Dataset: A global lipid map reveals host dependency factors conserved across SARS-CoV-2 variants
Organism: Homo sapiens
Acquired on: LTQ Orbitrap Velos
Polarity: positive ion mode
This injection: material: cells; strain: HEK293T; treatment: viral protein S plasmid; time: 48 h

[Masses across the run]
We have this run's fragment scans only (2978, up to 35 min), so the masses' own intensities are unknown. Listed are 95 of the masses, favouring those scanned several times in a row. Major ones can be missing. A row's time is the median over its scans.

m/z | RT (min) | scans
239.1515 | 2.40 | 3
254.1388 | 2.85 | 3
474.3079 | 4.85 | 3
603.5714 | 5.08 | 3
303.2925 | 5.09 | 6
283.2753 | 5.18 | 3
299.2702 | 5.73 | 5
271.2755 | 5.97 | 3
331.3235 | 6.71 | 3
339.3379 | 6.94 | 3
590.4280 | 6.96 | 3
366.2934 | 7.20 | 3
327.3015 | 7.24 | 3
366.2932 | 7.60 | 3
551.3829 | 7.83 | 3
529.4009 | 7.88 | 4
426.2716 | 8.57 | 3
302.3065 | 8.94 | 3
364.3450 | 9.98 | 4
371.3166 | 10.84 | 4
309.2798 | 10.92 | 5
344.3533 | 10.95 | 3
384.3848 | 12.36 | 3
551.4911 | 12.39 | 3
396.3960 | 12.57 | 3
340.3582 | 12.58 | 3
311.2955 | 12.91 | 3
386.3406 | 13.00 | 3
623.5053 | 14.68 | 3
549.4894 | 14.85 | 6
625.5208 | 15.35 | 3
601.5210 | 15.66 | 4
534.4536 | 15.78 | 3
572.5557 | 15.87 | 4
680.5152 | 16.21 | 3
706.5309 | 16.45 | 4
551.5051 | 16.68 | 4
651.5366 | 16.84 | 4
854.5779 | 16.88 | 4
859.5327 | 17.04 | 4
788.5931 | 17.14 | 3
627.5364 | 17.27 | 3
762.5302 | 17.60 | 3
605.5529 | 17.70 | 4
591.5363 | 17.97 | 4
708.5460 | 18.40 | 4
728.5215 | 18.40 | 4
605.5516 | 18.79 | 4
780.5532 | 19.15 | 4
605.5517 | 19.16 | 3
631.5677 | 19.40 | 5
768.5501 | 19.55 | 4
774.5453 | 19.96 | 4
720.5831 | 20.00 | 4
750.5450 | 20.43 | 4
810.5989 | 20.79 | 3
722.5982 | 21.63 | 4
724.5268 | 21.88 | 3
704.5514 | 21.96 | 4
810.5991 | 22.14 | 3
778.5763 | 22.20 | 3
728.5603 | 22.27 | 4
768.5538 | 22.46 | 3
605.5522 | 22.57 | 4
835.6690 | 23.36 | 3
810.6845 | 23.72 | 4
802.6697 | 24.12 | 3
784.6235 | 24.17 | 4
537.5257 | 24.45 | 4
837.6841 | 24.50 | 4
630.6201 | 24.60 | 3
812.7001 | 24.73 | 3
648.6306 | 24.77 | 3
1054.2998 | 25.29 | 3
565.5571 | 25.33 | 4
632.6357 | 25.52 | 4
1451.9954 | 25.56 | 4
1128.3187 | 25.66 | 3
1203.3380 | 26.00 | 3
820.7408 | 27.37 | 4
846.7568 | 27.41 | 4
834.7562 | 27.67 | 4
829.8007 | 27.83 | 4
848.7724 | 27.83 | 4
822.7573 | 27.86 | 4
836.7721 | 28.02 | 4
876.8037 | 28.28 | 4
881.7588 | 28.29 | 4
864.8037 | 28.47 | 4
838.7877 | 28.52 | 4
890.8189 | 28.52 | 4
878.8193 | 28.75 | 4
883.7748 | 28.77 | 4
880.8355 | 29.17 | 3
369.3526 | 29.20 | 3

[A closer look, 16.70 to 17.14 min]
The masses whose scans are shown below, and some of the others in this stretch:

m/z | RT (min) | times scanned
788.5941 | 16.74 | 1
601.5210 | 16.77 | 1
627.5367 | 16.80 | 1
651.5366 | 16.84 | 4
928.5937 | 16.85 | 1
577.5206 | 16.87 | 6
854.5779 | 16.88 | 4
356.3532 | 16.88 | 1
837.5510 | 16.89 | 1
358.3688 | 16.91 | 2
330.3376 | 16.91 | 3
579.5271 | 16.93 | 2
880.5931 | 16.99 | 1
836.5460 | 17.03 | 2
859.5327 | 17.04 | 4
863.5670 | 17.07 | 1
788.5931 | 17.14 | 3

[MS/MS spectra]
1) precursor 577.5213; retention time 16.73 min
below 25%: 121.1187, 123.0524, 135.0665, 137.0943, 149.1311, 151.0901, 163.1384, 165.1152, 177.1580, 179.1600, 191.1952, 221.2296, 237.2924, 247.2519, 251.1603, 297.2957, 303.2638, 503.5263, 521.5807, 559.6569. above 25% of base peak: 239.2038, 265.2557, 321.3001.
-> Tentative composition C37H69O4+. This scan alone may not settle the call. Much of the strong signal is not assigned to this ion.

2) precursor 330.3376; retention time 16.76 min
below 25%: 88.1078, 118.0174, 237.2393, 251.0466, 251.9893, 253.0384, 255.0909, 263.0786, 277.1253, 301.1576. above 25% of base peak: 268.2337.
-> Tentative composition C20H44NO2+. Much of the strong signal is not assigned to this ion.

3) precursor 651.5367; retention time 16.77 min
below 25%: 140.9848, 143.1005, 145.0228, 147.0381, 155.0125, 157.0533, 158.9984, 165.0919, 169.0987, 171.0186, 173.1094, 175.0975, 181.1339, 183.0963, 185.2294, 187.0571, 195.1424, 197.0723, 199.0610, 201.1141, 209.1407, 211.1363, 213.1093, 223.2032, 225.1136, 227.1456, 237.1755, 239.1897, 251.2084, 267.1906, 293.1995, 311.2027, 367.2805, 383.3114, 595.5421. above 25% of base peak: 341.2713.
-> Tentative composition C43H71O4+. This scan alone may not settle the call.

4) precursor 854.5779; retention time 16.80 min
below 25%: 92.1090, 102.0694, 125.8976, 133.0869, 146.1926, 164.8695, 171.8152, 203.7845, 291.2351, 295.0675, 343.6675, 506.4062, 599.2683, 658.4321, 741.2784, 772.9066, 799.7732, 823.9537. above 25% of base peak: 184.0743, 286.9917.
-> Tentative composition C43H85NO13P+. This scan alone may not settle the call.

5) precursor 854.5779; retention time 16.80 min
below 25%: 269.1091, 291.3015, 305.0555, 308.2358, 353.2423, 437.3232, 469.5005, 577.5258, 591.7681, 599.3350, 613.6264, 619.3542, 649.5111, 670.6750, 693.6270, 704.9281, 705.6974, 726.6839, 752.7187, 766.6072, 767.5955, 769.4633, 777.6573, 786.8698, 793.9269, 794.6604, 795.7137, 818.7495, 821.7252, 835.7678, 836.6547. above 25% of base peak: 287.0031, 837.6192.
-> Ion C43H85NO13P+, likely [M+NH4]+ of C43H81O13P; structure open.

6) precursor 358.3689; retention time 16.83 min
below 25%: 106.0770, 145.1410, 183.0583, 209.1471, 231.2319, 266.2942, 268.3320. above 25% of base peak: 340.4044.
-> The ion is C22H48NO2+. Much of the strong signal is not assigned to this ion.

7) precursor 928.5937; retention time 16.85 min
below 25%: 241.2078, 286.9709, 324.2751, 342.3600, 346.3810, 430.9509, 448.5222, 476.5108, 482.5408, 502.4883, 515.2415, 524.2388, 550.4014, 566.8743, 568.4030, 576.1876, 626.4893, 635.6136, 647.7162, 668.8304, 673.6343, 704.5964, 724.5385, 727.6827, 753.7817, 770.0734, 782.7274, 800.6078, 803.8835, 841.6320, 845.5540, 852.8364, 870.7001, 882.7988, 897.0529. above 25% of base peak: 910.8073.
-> Tentative composition C49H87NO13P+.

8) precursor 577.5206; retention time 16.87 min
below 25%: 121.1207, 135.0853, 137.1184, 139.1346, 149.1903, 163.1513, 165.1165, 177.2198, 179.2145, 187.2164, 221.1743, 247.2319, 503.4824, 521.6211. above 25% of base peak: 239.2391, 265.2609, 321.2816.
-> Tentative composition C37H69O4+. Much of the strong signal is not assigned to this ion.

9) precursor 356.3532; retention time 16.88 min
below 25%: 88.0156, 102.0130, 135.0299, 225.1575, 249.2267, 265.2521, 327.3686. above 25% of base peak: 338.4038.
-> The ion is C22H46NO2+. Much of the strong signal is not assigned to this ion.

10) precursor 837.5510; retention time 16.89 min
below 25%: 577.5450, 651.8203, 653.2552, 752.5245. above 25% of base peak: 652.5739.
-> Tentative composition C43H82O13P+. Another ion of the same compound would help confirm this.

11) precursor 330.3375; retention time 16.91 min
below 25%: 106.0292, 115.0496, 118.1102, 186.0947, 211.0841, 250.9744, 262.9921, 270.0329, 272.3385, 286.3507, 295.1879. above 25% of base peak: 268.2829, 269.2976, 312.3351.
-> Tentative composition C20H44NO2+. This scan alone may not settle the call. Much of the strong signal is not assigned to this ion.

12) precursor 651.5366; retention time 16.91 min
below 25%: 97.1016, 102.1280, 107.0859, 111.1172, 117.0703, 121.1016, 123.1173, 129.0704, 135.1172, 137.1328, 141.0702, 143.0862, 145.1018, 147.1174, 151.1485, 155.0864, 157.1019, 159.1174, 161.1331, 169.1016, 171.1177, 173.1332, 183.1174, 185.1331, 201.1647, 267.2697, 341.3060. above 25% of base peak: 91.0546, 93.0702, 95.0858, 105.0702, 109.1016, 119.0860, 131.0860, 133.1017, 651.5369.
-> Ion C43H71O4+, likely [M+H-H2O]+ of C43H72O5; structure open. (p = 0.95). Class: Glycerolipids.
Peak formulas, by exact mass:
91.0546: C7H7+
93.0702: C7H9+
95.0858: C7H11+
97.1016: C7H13+
105.0702: C8H9+
107.0859: C8H11+
109.1016: C8H13+
111.1172: C8H15+
117.0703: C9H9+
119.0860: C9H11+
121.1016: C9H13+
123.1173: C9H15+
129.0704: C10H9+
131.0860: C10H11+
133.1017: C10H13+
135.1172: C10H15+
137.1328: C10H17+
141.0702: C11H9+
143.0862: C11H11+
145.1018: C11H13+
147.1174: C11H15+
151.1485: C11H19+
155.0864: C12H11+
157.1019: C12H13+
159.1174: C12H15+
161.1331: C12H17+
169.1016: C13H13+
171.1177: C13H15+
173.1332: C13H17+
183.1174: C14H15+
185.1331: C14H17+
201.1647: C15H21+
267.2697: C18H35O+
341.3060: C21H41O3+
651.5369: C43H71O4+ precursor

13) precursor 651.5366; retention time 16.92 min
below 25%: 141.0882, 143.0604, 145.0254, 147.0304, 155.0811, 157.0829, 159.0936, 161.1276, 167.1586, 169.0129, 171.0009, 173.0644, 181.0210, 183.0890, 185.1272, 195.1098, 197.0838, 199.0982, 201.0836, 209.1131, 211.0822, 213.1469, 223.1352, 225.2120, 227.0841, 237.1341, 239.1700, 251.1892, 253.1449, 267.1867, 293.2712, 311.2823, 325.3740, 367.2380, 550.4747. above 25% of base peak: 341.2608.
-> The ion is C43H71O4+. This scan alone may not settle the call. Much of the strong signal is not assigned to this ion.

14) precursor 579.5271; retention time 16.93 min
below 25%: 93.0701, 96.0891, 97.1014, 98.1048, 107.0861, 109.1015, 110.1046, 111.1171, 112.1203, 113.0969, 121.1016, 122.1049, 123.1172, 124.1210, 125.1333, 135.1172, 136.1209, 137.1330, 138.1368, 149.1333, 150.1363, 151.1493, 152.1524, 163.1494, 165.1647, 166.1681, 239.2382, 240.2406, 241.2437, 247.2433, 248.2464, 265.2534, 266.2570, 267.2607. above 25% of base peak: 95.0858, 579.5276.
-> Fragments with one fitting formula: 165.1647 C12H21+, 149.1333 C11H17+, 137.1330 C10H17+, 135.1172 C10H15+, 125.1333 C9H17+, 123.1172 C9H15+, 121.1016 C9H13+, 113.0969 C7H13O+, 111.1171 C8H15+, 109.1015 C8H13+, 107.0861 C8H11+, 97.1014 C7H13+, 95.0858 C7H11+, 93.0701 C7H9+. Tentative formulas, best first: C39H67N2O+, score 0.09.

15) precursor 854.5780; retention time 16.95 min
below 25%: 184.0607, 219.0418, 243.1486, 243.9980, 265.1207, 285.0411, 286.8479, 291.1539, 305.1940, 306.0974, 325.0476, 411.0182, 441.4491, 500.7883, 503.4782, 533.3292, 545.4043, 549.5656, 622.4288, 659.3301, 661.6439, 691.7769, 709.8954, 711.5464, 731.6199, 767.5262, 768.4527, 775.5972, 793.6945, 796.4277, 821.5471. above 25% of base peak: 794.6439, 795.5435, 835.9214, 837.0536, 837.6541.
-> Tentative composition C43H85NO13P+. This scan alone may not settle the call.

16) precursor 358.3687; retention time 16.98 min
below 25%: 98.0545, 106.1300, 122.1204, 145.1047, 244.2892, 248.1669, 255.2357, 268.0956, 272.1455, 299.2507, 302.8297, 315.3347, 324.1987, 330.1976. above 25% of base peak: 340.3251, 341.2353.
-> Tentative composition C22H48NO2+.

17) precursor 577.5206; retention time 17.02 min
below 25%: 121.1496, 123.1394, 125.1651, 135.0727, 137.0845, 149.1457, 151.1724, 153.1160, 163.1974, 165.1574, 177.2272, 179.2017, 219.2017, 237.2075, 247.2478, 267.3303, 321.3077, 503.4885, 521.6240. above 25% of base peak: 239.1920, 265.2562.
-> The ion is C37H69O4+. This scan alone may not settle the call. Much of the strong signal is not assigned to this ion.

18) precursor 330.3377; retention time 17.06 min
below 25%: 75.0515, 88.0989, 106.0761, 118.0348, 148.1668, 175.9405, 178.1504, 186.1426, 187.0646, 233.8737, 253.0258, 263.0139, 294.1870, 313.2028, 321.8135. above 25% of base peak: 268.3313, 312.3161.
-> Tentative composition C20H44NO2+.

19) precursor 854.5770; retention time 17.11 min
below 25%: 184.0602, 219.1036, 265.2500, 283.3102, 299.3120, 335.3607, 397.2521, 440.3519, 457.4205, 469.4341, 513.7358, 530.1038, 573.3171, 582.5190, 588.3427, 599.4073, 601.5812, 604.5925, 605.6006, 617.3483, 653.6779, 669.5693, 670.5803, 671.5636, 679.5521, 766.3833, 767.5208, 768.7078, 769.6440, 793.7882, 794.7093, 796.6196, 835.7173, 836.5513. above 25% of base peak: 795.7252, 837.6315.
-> Tentative composition C43H85NO13P+. This scan alone may not settle the call. Much of the strong signal is not assigned to this ion.

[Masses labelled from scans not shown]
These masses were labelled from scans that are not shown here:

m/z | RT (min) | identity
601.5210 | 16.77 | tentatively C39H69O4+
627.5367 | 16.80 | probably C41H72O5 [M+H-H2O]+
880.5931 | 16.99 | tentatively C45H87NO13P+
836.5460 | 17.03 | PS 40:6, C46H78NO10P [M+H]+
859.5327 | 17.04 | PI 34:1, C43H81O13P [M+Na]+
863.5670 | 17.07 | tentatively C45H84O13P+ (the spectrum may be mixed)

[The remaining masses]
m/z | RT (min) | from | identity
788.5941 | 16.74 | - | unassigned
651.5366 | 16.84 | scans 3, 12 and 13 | probably C43H72O5 [M+H-H2O]+
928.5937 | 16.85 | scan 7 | tentatively C49H87NO13P+
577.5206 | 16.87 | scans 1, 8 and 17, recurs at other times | tentatively C37H69O4+ (the spectrum may be mixed) (perhaps background, or a peak's tail)
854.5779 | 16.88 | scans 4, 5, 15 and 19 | probably C43H81O13P [M+NH4]+
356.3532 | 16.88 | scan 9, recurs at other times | probably C22H46NO2+ (the spectrum may be mixed) (perhaps background, or a peak's tail)
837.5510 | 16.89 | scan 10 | tentatively C43H82O13P+
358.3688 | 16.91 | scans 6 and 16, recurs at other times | probably C22H48NO2+ (the spectrum may be mixed) (perhaps background, or a peak's tail)
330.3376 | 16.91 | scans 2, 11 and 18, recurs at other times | tentatively C20H44NO2+ (the spectrum may be mixed) (perhaps background, or a peak's tail)
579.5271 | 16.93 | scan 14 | unassigned
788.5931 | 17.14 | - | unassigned